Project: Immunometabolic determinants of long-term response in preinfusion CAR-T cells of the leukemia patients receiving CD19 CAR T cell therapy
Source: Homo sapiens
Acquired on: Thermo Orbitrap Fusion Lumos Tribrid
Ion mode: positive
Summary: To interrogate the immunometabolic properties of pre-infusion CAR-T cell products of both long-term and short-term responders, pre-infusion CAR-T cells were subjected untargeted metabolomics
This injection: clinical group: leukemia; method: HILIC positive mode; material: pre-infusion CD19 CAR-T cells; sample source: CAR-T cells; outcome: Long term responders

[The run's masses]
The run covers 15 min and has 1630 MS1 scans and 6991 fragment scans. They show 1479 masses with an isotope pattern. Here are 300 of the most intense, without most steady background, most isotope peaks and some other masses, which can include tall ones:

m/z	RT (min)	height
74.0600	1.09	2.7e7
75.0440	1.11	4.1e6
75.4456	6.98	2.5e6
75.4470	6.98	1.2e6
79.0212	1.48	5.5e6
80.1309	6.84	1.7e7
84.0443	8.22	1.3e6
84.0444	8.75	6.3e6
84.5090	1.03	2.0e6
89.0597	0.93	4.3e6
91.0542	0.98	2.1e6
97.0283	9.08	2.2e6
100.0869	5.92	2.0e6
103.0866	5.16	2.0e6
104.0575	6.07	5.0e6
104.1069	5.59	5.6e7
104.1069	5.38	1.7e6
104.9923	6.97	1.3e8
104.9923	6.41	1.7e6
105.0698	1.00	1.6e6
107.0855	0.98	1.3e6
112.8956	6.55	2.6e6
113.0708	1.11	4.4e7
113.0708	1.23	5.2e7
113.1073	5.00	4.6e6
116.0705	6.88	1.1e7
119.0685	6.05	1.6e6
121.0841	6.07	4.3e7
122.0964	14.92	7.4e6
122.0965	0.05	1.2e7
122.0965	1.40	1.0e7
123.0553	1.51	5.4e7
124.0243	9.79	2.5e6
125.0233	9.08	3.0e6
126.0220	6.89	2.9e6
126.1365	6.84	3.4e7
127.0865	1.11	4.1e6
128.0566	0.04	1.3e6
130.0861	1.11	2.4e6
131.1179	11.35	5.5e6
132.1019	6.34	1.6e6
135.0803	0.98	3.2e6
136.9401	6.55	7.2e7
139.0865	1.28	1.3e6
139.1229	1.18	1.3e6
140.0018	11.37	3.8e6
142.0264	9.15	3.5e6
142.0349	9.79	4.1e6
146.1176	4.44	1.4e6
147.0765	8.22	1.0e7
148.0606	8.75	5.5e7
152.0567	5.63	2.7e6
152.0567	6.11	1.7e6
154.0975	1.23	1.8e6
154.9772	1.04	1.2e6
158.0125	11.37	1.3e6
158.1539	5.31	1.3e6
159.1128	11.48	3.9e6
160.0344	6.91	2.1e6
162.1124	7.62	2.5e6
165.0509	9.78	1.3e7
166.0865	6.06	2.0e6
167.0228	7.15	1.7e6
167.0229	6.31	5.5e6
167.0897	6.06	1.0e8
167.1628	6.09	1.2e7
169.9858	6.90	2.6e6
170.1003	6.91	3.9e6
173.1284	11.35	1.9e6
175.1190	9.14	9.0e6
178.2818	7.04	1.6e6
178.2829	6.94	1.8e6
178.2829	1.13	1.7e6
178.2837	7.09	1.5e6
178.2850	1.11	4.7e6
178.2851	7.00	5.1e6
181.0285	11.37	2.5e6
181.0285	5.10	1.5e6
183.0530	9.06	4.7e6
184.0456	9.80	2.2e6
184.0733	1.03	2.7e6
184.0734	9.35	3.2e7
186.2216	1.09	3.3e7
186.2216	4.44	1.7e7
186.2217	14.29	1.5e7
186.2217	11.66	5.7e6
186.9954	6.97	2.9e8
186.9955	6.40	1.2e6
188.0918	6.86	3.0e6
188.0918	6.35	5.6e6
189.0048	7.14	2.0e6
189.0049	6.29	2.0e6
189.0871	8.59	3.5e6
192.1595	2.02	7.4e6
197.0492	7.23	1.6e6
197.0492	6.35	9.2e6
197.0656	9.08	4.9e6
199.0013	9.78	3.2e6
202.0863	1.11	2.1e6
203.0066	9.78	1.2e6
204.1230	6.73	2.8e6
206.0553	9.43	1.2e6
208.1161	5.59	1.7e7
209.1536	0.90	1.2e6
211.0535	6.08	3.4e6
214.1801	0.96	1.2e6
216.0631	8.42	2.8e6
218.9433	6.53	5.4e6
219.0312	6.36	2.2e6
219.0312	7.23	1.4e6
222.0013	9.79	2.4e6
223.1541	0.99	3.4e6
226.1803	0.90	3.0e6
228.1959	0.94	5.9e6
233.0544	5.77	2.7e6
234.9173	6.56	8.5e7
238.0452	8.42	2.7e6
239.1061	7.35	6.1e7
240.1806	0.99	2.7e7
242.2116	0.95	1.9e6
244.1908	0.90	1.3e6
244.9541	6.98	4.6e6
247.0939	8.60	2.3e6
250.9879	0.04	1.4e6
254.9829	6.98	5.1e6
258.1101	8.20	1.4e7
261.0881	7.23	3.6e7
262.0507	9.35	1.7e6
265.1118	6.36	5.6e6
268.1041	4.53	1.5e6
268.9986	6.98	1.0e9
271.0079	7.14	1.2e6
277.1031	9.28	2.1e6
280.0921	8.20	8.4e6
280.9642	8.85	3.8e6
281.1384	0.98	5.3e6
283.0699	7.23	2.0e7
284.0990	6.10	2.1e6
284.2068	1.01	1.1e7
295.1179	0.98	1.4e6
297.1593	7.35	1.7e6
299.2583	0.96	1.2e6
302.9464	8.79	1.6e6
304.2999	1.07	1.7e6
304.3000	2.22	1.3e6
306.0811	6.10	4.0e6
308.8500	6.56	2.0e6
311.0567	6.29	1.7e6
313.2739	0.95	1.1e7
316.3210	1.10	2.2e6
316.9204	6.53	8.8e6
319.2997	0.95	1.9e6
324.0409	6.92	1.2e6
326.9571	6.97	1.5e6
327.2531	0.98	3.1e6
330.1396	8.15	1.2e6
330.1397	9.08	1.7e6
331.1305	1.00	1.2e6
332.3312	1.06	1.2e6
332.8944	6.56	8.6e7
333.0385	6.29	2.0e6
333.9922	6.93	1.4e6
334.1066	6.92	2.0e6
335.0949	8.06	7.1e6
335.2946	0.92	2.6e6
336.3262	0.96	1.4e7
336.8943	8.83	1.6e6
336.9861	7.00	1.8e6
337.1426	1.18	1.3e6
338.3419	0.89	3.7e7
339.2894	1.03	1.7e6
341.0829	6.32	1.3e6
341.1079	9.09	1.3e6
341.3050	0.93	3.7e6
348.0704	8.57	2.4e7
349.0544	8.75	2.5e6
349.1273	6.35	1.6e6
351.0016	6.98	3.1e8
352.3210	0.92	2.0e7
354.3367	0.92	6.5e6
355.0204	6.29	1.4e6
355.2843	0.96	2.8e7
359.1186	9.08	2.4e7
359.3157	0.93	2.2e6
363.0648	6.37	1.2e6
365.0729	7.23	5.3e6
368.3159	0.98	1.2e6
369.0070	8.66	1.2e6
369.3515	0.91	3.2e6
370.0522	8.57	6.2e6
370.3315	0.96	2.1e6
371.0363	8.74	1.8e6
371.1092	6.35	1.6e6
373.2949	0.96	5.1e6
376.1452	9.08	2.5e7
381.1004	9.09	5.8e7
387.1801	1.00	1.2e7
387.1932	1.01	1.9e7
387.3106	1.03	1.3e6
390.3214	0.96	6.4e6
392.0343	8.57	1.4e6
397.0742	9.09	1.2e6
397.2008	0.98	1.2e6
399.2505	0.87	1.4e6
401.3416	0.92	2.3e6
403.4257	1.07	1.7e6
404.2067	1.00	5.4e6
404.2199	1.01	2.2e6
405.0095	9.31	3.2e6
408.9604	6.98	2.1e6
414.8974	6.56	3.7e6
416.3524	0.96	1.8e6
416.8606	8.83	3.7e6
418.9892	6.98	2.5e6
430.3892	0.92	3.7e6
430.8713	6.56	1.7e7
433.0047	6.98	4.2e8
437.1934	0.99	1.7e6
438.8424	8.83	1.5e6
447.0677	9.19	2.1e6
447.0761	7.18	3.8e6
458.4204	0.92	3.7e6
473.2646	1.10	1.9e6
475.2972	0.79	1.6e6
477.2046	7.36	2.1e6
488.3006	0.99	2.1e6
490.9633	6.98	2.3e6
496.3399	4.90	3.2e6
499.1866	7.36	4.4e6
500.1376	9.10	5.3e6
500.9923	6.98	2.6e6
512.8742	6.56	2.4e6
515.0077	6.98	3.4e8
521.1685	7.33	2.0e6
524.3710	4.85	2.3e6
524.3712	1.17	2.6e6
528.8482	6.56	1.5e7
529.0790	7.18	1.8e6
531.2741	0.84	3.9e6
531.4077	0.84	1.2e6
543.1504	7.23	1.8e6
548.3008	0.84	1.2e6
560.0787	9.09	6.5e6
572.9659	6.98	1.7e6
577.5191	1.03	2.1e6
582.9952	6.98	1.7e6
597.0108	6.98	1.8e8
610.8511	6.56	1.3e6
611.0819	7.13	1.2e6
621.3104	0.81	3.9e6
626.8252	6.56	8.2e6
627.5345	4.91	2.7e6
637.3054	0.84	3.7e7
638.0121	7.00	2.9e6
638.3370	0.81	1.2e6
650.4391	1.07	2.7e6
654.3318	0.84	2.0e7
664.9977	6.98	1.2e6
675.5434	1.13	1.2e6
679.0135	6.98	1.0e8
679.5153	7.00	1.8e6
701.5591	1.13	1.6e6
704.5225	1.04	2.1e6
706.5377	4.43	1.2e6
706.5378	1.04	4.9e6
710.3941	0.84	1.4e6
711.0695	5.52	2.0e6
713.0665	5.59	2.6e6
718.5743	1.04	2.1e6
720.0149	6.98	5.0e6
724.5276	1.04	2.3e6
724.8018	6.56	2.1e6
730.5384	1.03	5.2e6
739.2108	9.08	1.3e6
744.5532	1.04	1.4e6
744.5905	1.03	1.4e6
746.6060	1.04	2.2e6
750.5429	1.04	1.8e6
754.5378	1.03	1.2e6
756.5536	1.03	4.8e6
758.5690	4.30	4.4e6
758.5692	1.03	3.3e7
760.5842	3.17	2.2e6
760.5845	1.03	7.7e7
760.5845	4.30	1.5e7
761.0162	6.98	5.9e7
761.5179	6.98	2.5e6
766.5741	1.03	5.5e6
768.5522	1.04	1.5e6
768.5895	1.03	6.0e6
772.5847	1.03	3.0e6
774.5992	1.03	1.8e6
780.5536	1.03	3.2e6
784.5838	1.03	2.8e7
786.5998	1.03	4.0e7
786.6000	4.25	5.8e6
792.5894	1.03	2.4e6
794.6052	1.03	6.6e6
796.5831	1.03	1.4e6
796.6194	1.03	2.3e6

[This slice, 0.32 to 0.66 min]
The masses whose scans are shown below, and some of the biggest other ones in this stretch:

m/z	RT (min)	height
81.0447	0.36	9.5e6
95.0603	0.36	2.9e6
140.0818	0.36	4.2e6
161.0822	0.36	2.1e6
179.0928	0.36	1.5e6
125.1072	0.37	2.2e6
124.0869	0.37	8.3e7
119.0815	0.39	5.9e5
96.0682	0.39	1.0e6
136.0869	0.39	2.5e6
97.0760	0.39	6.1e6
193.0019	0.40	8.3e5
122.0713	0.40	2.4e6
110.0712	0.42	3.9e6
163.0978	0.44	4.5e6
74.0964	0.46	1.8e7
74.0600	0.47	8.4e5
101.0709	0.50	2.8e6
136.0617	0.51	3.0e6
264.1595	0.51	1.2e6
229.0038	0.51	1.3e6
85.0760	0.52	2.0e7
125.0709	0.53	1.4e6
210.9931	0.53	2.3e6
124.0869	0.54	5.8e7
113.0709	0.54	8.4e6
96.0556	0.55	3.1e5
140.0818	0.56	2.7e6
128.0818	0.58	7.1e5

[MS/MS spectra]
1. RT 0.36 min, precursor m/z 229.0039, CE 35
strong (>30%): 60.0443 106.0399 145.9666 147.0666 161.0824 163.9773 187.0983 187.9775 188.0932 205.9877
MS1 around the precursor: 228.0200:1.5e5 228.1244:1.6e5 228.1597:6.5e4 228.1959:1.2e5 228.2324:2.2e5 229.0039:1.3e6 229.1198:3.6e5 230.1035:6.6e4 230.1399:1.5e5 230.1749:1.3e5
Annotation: Likely inorganic or metal-containing ion. This scan alone may not settle the call. Confidence 0.78.

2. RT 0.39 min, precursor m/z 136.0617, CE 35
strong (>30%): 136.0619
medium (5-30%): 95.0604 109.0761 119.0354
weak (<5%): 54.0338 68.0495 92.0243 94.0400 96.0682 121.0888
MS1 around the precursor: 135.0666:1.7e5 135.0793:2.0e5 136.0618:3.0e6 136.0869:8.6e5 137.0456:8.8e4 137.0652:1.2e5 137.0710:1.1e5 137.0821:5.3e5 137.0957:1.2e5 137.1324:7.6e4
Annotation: The ion is C5H6N5+. Confidence 1.00.
Assigned peaks: 136.0619 C5H6N5+ precursor; 119.0354 C5H3N4+; 94.0400 C4H4N3+; 92.0243 C4H2N3+; 54.0338 C3H4N+

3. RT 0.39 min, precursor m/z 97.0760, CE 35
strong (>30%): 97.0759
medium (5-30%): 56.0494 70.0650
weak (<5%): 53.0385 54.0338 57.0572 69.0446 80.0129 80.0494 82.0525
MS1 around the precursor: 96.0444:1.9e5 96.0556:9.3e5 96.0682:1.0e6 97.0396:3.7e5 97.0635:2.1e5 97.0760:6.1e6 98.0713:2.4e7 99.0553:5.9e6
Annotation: The ion is C5H9N2+. Confidence 1.00.
Assigned peaks: 97.0759 C5H9N2+ precursor; 80.0494 C5H6N+; 70.0650 C4H8N+; 69.0446 C3H5N2+; 56.0494 C3H6N+; 54.0338 C3H4N+

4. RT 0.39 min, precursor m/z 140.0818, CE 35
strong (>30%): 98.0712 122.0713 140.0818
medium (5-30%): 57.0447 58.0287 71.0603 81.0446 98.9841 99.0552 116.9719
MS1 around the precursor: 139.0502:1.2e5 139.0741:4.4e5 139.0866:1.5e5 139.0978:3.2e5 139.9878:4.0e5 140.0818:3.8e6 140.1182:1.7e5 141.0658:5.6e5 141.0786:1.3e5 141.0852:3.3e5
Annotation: The ion is C6H10N3O+. Confidence 1.00. Class: Organonitrogen compounds.
Assigned peaks: 140.0818 C6H10N3O+ precursor; 122.0713 C6H8N3+; 99.0552 C4H7N2O+; 98.0712 C4H8N3+; 81.0446 C4H5N2+; 71.0603 C3H7N2+; 58.0287 C2H4NO+; 57.0447 C2H5N2+

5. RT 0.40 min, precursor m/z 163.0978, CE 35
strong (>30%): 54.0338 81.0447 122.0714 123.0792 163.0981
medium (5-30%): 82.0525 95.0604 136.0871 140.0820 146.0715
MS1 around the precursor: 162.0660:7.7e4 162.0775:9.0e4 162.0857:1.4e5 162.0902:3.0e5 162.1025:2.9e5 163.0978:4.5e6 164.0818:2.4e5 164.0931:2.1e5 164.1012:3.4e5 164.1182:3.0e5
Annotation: The ion is C8H11N4+. Confidence 1.00.
Assigned peaks: 163.0981 C8H11N4+ precursor; 146.0715 C8H8N3+; 136.0871 C7H10N3+; 123.0792 C6H9N3+•; 122.0714 C6H8N3+; 95.0604 C5H7N2+; 81.0447 C4H5N2+; 54.0338 C3H4N+

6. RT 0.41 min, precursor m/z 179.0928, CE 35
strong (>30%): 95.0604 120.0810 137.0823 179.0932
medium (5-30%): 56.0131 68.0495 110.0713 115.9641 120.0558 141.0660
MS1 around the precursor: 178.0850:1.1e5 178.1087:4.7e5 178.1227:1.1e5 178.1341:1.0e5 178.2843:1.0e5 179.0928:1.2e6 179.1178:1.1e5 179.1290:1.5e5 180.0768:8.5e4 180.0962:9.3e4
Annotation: The ion is C8H11N4O+. Confidence 0.97.
Assigned peaks: 179.0932 C8H11N4O+ precursor; 137.0823 C6H9N4+; 120.0558 C6H6N3+; 110.0713 C5H8N3+; 95.0604 C5H7N2+; 68.0495 C4H6N+; 56.0131 C2H2NO+

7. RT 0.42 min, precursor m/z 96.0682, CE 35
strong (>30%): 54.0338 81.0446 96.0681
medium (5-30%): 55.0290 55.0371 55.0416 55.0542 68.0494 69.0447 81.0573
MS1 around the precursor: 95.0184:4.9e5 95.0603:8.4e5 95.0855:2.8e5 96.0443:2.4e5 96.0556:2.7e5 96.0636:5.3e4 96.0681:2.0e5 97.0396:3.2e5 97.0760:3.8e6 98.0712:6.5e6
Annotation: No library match. Formula: undetermined. Low-mass fragments fit 81.0446 C4H5N2+, 69.0447 C3H5N2+, 68.0494 C4H6N+, 55.0542 C4H7+, 55.0290 C2H3N2+, 54.0338 C3H4N+. The spectrum may be mixed.

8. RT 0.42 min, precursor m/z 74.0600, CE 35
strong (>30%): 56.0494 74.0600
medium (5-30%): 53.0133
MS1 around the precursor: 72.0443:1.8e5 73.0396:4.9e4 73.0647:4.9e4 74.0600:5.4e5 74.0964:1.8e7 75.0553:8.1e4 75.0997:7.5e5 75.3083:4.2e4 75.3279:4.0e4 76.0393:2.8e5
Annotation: Likely formula C3H7NO ([M+H]+, ion C3H8NO+). Confidence 0.98. The spectrum may be mixed.
Assigned peaks: 74.0600 C3H8NO+ precursor; 56.0494 C3H6N+
Chance of each structure for C3H7NO [M+H]+: 0.27 N-Methylacetamide, CNC(C)=O; 0.11 Dimethylformamide, CN(C)C=O; 0.05 Propanamide, CCC(N)=O; 0.04 Oxazolidine, C1COCN1; 0.03 Acetone oxime, CC(C)=NO; 0.50 not listed

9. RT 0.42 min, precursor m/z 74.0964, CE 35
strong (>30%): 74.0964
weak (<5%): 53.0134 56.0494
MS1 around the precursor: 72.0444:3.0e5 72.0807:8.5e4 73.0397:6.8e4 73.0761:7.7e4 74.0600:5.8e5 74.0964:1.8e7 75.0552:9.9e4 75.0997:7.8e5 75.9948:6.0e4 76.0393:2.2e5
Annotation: Best ion formula, uncertain: C4H12N+. This scan alone may not settle the call.

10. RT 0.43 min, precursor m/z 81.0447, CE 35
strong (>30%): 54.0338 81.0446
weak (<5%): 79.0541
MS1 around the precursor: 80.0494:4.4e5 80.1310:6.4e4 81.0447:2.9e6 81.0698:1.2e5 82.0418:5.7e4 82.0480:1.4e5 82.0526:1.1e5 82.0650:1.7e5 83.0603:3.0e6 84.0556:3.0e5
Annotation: Likely formula C4H4N2 ([M+H]+, ion C4H5N2+). Confidence 0.91.
Assigned peaks: 81.0446 C4H5N2+ precursor; 54.0338 C3H4N+
Chance of each structure: 0.15 Pyrimidine, c1cncnc1 as [M+H]+; 0.07 1H-imidazol-5-ylmethanol, OCc1cnc[nH]1 as [M+H-H2O]+; 0.03 Pyrazine, c1cnccn1 as [M+H]+; 0.75 not listed

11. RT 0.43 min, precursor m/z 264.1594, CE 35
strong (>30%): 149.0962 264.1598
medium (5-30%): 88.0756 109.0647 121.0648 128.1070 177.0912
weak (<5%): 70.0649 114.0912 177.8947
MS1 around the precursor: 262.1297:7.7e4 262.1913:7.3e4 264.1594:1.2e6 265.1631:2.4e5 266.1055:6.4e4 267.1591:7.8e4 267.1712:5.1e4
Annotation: The ion is C15H22NO3+. Confidence 1.00. Class: Organooxygen compounds.
Assigned peaks: 264.1598 C15H22NO3+ precursor; 177.0912 C11H13O2+; 149.0962 C10H13O+; 128.1070 C7H14NO+; 121.0648 C8H9O+; 109.0647 C7H9O+; 88.0756 C4H10NO+

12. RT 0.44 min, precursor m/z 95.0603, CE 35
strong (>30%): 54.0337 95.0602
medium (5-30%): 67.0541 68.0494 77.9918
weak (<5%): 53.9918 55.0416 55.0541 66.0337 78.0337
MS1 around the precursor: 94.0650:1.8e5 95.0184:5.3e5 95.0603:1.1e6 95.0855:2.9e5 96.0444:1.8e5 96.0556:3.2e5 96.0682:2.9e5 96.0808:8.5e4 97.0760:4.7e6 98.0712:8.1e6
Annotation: The ion is C5H7N2+. Confidence 1.00.
Assigned peaks: 95.0602 C5H7N2+ precursor; 68.0494 C4H6N+; 55.0541 C4H7+; 54.0337 C3H4N+

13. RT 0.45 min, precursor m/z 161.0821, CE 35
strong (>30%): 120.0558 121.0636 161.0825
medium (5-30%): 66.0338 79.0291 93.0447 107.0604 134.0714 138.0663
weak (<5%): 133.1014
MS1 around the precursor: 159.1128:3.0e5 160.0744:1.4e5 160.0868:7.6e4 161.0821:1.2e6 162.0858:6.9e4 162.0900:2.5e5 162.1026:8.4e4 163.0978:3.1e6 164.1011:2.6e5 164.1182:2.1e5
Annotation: The ion is C8H9N4+. Confidence 1.00.
Assigned peaks: 161.0825 C8H9N4+ precursor; 134.0714 C7H8N3+; 121.0636 C6H7N3+•; 120.0558 C6H6N3+; 107.0604 C6H7N2+; 93.0447 C5H5N2+; 79.0291 C4H3N2+; 66.0338 C4H4N+

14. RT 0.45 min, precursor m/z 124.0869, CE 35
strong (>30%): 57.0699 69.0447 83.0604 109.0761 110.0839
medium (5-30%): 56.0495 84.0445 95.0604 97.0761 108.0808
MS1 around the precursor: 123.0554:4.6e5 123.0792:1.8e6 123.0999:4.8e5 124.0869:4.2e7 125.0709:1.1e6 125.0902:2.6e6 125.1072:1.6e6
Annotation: The ion is C6H10N3+. Confidence 0.99.
Assigned peaks: 97.0761 C5H9N2+; 95.0604 C5H7N2+; 83.0604 C4H7N2+; 69.0447 C3H5N2+; 57.0699 C4H9+; 56.0495 C3H6N+

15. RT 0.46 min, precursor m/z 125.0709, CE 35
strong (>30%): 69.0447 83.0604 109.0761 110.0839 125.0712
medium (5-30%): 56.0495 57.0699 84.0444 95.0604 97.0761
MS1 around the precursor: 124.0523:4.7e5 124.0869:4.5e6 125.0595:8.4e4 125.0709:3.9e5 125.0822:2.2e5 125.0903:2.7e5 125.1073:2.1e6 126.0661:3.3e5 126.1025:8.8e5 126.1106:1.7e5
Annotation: Likely formula C6H8N2O ([M+H]+, ion C6H9N2O+). Confidence 0.91.
Assigned peaks: 125.0712 C6H9N2O+ precursor; 97.0761 C5H9N2+; 95.0604 C5H7N2+; 84.0444 C4H6NO+; 83.0604 C4H7N2+; 69.0447 C3H5N2+; 57.0699 C4H9+; 56.0495 C3H6N+

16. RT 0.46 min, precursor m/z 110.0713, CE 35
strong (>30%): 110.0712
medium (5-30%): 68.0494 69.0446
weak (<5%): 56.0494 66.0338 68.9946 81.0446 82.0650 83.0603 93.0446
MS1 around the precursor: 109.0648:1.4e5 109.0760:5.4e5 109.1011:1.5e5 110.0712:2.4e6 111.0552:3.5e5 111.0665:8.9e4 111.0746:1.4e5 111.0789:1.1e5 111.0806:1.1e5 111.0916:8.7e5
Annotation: The ion is C5H8N3+. Confidence 1.00.
Assigned peaks: 110.0712 C5H8N3+ precursor; 93.0446 C5H5N2+; 83.0603 C4H7N2+; 81.0446 C4H5N2+; 69.0446 C3H5N2+; 68.0494 C4H6N+; 66.0338 C4H4N+; 56.0494 C3H6N+

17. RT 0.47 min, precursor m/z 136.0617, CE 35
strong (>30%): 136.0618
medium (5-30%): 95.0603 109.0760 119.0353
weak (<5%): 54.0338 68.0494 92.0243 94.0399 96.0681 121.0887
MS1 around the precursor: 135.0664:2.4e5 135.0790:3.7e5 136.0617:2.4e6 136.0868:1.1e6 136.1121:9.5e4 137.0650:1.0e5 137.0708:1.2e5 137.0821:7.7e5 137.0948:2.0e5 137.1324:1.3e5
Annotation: The ion is C5H6N5+. Confidence 1.00.
Assigned peaks: 136.0618 C5H6N5+ precursor; 119.0353 C5H3N4+; 94.0399 C4H4N3+; 92.0243 C4H2N3+; 54.0338 C3H4N+

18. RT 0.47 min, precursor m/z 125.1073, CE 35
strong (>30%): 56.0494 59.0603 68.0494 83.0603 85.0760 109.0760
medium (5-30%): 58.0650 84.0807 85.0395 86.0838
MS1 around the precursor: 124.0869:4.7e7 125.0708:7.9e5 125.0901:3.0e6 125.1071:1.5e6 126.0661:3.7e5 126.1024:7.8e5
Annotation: The ion is C7H13N2+. Confidence 0.99.
Assigned peaks: 109.0760 C6H9N2+; 85.0760 C4H9N2+; 84.0807 C5H10N+; 83.0603 C4H7N2+; 68.0494 C4H6N+; 59.0603 C2H7N2+; 58.0650 C3H8N+; 56.0494 C3H6N+

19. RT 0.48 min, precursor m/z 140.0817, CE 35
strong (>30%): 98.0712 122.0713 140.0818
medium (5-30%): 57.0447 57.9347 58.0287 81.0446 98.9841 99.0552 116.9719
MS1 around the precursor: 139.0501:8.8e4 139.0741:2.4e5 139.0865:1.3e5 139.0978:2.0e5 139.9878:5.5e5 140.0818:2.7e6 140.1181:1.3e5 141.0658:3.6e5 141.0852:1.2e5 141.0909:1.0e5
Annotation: The ion is C6H10N3O+. Confidence 1.00. Class: Organonitrogen compounds.
Assigned peaks: 140.0818 C6H10N3O+ precursor; 122.0713 C6H8N3+; 99.0552 C4H7N2O+; 98.0712 C4H8N3+; 81.0446 C4H5N2+; 58.0287 C2H4NO+; 57.0447 C2H5N2+

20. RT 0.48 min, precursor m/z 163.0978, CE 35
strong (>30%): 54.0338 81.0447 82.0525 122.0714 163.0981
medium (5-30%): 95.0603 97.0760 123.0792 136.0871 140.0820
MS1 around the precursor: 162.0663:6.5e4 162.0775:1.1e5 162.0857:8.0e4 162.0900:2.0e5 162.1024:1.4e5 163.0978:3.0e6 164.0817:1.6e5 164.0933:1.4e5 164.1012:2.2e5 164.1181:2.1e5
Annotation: The ion is C8H11N4+. Confidence 1.00.
Assigned peaks: 163.0981 C8H11N4+ precursor; 136.0871 C7H10N3+; 123.0792 C6H9N3+•; 122.0714 C6H8N3+; 97.0760 C5H9N2+; 95.0603 C5H7N2+; 81.0447 C4H5N2+; 54.0338 C3H4N+

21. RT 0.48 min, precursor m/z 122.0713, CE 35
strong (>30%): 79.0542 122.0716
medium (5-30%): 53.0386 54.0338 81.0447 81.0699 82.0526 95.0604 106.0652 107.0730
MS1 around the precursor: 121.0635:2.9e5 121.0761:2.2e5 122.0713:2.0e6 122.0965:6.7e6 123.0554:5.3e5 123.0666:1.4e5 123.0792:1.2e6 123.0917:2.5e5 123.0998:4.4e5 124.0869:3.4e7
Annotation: The ion is C6H8N3+. The spectrum may be mixed.

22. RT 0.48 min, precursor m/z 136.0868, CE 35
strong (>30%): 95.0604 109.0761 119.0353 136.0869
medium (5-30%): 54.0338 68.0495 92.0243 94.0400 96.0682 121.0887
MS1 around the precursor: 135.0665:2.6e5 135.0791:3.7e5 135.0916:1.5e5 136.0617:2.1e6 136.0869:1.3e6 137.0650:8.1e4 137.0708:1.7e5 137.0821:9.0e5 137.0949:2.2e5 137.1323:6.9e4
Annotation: The ion is C7H10N3+. Confidence 0.99. The spectrum may be mixed.
Assigned peaks: 136.0869 C7H10N3+ precursor; 109.0761 C6H9N2+; 95.0604 C5H7N2+; 94.0400 C4H4N3+; 92.0243 C4H2N3+; 68.0495 C4H6N+; 54.0338 C3H4N+

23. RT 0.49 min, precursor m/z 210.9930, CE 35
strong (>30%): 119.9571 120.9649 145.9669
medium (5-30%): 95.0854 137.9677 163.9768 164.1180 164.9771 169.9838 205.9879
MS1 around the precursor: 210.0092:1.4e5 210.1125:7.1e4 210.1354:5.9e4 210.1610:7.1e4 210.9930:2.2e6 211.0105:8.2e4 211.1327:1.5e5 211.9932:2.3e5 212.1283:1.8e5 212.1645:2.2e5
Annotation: Likely inorganic or metal-containing ion. Confidence 0.80.

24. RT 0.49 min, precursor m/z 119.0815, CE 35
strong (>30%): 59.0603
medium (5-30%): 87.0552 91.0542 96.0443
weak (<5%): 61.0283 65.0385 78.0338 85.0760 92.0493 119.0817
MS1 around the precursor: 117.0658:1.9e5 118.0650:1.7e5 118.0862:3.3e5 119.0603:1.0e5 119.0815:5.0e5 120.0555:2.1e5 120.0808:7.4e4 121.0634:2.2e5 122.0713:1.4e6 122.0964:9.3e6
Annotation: Best ion formula, uncertain: C4H11N2O2+. Confidence 0.83.
Assigned peaks: 119.0817 C4H11N2O2+ precursor; 87.0552 C3H7N2O+; 59.0603 C2H7N2+

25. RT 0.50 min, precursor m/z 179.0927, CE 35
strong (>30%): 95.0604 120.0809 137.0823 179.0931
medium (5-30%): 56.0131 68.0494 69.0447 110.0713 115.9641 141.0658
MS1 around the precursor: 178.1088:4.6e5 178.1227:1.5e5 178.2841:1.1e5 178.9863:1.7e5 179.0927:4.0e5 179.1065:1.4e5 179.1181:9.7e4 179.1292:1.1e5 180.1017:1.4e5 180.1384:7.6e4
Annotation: Likely formula C8H10N4O ([M+H]+, ion C8H11N4O+). Confidence 0.78. The spectrum may be mixed.
Assigned peaks: 179.0931 C8H11N4O+ precursor; 137.0823 C6H9N4+; 110.0713 C5H8N3+; 95.0604 C5H7N2+; 69.0447 C3H5N2+; 68.0494 C4H6N+; 56.0131 C2H2NO+

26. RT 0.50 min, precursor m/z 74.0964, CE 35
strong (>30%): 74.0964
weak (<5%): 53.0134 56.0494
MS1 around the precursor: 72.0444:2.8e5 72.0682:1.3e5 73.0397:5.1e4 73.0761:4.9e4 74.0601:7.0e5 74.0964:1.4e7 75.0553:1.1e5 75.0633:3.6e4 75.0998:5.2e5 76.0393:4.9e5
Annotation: Best ion formula, uncertain: C4H12N+. This scan alone may not settle the call.

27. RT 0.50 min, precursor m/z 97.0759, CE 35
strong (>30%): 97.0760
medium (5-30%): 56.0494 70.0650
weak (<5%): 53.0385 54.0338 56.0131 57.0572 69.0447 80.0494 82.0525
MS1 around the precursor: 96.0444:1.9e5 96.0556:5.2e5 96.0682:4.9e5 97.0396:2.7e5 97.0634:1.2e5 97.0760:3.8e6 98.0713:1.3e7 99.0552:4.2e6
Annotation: The ion is C5H9N2+. Confidence 1.00.
Assigned peaks: 97.0760 C5H9N2+ precursor; 80.0494 C5H6N+; 70.0650 C4H8N+; 69.0447 C3H5N2+; 56.0494 C3H6N+; 54.0338 C3H4N+; 53.0385 C4H5+

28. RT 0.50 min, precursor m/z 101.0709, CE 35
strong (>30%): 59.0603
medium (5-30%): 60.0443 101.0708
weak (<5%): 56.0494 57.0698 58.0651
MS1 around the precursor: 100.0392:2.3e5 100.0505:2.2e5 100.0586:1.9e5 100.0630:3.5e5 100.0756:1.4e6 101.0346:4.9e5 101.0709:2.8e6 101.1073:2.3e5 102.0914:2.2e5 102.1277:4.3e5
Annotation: Likely formula C4H8N2O ([M+H]+, ion C4H9N2O+). Confidence 0.82.
Assigned peaks: 101.0708 C4H9N2O+ precursor; 60.0443 C2H6NO+; 59.0603 C2H7N2+
Chance of each structure for C4H8N2O [M+H]+: 0.10 N-(1-aminoethylidene)acetamide, CC(=O)N=C(C)N; 0.05 N-(methyliminomethyl)acetamide, CN=CNC(C)=O; 0.85 not listed

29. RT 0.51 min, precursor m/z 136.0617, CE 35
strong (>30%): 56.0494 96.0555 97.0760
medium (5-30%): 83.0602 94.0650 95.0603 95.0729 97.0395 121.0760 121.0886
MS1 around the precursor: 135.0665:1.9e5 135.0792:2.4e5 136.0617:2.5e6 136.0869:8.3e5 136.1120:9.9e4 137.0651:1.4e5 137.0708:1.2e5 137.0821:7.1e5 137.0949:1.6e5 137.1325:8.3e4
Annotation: The ion is C5H6N5+. This scan alone may not settle the call.

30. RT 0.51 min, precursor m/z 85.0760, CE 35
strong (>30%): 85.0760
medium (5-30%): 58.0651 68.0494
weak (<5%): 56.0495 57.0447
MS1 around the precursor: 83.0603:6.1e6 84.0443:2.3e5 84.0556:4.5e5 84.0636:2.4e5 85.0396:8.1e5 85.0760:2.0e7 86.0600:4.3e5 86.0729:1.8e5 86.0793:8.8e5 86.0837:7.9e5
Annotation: Likely formula C4H8N2 ([M+H]+, ion C4H9N2+). Confidence 0.71.
Assigned peaks: 85.0760 C4H9N2+ precursor; 68.0494 C4H6N+; 58.0651 C3H8N+; 57.0447 C2H5N2+; 56.0495 C3H6N+

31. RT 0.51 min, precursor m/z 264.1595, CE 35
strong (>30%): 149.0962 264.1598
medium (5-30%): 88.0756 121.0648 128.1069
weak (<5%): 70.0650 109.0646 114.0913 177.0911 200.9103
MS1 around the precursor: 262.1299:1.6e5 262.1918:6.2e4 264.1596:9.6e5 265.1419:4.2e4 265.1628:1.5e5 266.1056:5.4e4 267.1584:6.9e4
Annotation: The ion is C15H22NO3+. Confidence 1.00.
Assigned peaks: 264.1598 C15H22NO3+ precursor; 177.0911 C11H13O2+; 149.0962 C10H13O+; 128.1069 C7H14NO+; 121.0648 C8H9O+; 109.0646 C7H9O+; 88.0756 C4H10NO+

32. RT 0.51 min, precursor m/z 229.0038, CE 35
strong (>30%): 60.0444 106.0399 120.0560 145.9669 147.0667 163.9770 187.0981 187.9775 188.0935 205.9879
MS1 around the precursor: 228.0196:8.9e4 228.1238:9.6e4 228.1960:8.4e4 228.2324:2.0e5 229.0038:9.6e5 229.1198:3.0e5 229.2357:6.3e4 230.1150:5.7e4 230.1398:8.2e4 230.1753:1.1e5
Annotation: Likely inorganic or metal-containing ion. This scan alone may not settle the call. Confidence 0.78.

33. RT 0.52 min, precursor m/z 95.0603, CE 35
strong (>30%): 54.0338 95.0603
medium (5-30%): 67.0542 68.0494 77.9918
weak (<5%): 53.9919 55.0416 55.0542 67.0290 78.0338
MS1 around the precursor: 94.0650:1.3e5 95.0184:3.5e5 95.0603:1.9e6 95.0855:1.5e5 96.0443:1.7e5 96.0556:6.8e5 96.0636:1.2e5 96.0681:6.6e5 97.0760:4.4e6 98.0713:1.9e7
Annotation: The ion is C5H7N2+. Confidence 1.00.
Assigned peaks: 95.0603 C5H7N2+ precursor; 68.0494 C4H6N+; 54.0338 C3H4N+

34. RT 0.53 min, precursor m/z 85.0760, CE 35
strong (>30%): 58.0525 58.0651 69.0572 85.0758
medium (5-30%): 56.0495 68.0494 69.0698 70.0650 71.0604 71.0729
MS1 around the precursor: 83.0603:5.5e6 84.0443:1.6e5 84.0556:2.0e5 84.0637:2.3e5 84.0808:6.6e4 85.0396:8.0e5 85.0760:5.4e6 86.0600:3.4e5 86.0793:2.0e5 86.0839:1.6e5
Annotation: The ion is C4H9N2+. Confidence 1.00.
Assigned peaks: 85.0758 C4H9N2+ precursor; 71.0604 C3H7N2+; 68.0494 C4H6N+; 58.0651 C3H8N+; 56.0495 C3H6N+

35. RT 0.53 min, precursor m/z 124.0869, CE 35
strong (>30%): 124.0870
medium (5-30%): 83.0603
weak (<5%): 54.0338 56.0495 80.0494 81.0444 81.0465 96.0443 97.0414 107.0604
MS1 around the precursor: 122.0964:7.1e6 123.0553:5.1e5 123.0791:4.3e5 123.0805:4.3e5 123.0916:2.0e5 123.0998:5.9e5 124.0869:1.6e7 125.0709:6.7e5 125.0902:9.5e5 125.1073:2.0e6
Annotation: The ion is C6H10N3+. Confidence 1.00.
Assigned peaks: 124.0870 C6H10N3+ precursor; 107.0604 C6H7N2+; 83.0603 C4H7N2+; 81.0444 C4H5N2+; 80.0494 C5H6N+; 56.0495 C3H6N+; 54.0338 C3H4N+

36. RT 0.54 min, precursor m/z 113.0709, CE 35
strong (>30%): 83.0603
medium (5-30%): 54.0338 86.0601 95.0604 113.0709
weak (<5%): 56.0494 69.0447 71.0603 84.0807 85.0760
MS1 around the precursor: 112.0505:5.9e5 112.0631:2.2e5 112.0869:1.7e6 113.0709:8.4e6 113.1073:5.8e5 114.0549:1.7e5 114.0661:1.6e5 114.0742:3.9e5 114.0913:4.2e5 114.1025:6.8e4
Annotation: Likely formula C5H8N2O ([M+H]+, ion C5H9N2O+). Confidence 0.85.
Assigned peaks: 113.0709 C5H9N2O+ precursor; 95.0604 C5H7N2+; 86.0601 C4H8NO+; 83.0603 C4H7N2+; 54.0338 C3H4N+

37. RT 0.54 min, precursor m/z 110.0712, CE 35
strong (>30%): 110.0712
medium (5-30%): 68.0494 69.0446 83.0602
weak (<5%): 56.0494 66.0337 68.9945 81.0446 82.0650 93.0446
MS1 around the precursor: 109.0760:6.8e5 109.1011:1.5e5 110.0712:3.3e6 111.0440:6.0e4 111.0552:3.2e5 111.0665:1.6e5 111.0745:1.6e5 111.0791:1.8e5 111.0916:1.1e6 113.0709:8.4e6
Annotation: The ion is C5H8N3+. Confidence 1.00.
Assigned peaks: 110.0712 C5H8N3+ precursor; 93.0446 C5H5N2+; 83.0602 C4H7N2+; 81.0446 C4H5N2+; 69.0446 C3H5N2+; 68.0494 C4H6N+; 66.0337 C4H4N+; 56.0494 C3H6N+

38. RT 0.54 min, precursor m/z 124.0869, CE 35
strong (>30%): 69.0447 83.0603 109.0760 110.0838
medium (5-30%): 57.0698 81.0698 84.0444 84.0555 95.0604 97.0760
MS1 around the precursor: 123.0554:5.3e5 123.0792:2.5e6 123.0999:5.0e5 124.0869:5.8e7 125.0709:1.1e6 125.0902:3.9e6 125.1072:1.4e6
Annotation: The ion is C6H10N3+. Confidence 0.99.
Assigned peaks: 97.0760 C5H9N2+; 95.0604 C5H7N2+; 84.0555 C3H6N3+; 83.0603 C4H7N2+; 69.0447 C3H5N2+; 57.0698 C4H9+

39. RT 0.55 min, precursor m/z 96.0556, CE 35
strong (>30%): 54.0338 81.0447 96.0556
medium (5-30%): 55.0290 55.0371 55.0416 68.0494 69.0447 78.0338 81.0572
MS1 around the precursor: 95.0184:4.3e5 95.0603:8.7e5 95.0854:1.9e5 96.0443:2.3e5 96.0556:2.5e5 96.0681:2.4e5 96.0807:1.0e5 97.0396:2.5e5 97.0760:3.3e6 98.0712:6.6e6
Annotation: Best ion formula, uncertain: C4H6N3+. Confidence 0.70. The spectrum may be mixed.
Assigned peaks: 96.0556 C4H6N3+ precursor; 69.0447 C3H5N2+; 55.0290 C2H3N2+; 54.0338 C3H4N+
Chance of each structure for C4H5N3 [M+H]+: 0.14 2-aminopyrimidine, Nc1ncccn1; 0.86 not listed

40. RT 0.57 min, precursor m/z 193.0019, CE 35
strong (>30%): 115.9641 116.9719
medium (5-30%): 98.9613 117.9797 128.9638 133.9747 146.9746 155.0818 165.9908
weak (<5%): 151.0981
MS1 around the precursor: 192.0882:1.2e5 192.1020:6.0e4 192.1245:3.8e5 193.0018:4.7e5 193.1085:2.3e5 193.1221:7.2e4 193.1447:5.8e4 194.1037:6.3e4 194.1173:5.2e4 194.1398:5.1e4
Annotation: Likely inorganic or metal-containing ion. Confidence 0.80.

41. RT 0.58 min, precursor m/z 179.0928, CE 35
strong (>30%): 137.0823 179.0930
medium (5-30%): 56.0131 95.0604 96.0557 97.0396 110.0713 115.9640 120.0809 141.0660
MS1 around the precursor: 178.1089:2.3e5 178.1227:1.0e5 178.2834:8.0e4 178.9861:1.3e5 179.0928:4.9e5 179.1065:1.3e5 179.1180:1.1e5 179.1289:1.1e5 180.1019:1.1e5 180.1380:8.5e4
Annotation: Likely formula C8H10N4O ([M+H]+, ion C8H11N4O+). Confidence 0.81. The spectrum may be mixed.
Assigned peaks: 179.0930 C8H11N4O+ precursor; 137.0823 C6H9N4+; 110.0713 C5H8N3+; 97.0396 C4H5N2O+; 96.0557 C4H6N3+; 95.0604 C5H7N2+; 56.0131 C2H2NO+

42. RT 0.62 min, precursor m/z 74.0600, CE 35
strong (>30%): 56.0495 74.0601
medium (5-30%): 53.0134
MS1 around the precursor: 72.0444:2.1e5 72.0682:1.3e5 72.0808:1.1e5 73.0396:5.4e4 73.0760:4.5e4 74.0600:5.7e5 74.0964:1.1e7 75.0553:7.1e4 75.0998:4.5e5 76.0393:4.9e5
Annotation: Likely formula C3H7NO ([M+H]+, ion C3H8NO+). Confidence 0.98. The spectrum may be mixed.
Assigned peaks: 74.0601 C3H8NO+ precursor; 56.0495 C3H6N+
Chance of each structure for C3H7NO [M+H]+: 0.27 N-Methylacetamide, CNC(C)=O; 0.11 Dimethylformamide, CN(C)C=O; 0.05 Propanamide, CCC(N)=O; 0.04 Oxazolidine, C1COCN1; 0.03 Acetone oxime, CC(C)=NO; 0.50 not listed

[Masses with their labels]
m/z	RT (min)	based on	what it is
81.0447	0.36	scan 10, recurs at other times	probably C4H4N2 [M+H]+ (perhaps background, or a peak's tail)
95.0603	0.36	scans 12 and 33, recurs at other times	C5H7N2+ (perhaps background, or a peak's tail)
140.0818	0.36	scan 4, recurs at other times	C6H10N3O+ (perhaps background, or a peak's tail)
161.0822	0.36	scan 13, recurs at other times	C8H9N4+ (perhaps background, or a peak's tail)
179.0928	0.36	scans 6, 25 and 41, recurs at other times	probably C8H10N4O [M+H]+ (the spectrum may be mixed) (perhaps background, or a peak's tail)
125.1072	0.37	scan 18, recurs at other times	C7H13N2+ (perhaps background, or a peak's tail)
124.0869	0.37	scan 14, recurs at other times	C6H10N3+ (perhaps background, or a peak's tail)
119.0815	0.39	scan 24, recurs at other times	tentatively C4H11N2O2+ (perhaps background, or a peak's tail)
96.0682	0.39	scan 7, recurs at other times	unknown (perhaps background, or a peak's tail)
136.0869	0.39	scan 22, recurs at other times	C7H10N3+ (the spectrum may be mixed) (perhaps background, or a peak's tail)
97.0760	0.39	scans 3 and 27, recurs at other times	C5H9N2+ (perhaps background, or a peak's tail)
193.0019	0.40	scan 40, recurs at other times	probably an inorganic or metal-containing ion (perhaps background, or a peak's tail)
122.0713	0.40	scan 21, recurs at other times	probably C6H8N3+ (the spectrum may be mixed) (perhaps background, or a peak's tail)
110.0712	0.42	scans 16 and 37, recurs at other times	C5H8N3+ (perhaps background, or a peak's tail)
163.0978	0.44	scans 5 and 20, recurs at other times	C8H11N4+ (perhaps background, or a peak's tail)
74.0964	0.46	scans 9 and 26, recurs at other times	tentatively C4H12N+ (perhaps background, or a peak's tail)
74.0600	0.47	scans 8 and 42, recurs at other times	probably C3H7NO [M+H]+ (the spectrum may be mixed) (perhaps background, or a peak's tail)
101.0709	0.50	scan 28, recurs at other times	probably C4H8N2O [M+H]+ (perhaps background, or a peak's tail)
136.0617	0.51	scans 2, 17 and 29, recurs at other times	C5H6N5+ (perhaps background, or a peak's tail)
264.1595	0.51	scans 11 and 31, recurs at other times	C15H22NO3+ (perhaps background, or a peak's tail)
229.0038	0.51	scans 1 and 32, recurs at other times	probably an inorganic or metal-containing ion (perhaps background, or a peak's tail)
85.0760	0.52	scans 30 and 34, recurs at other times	probably C4H8N2 [M+H]+ (perhaps background, or a peak's tail)
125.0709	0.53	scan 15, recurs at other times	probably C6H8N2O [M+H]+ (perhaps background, or a peak's tail)
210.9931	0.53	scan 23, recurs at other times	probably an inorganic or metal-containing ion (perhaps background, or a peak's tail)
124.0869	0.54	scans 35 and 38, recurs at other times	C6H10N3+ (perhaps background, or a peak's tail)
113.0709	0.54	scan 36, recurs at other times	probably C5H8N2O [M+H]+ (perhaps background, or a peak's tail)
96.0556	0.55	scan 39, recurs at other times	tentatively C4H6N3+ (the spectrum may be mixed) (perhaps background, or a peak's tail)
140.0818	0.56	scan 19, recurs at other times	C6H10N3O+ (perhaps background, or a peak's tail)
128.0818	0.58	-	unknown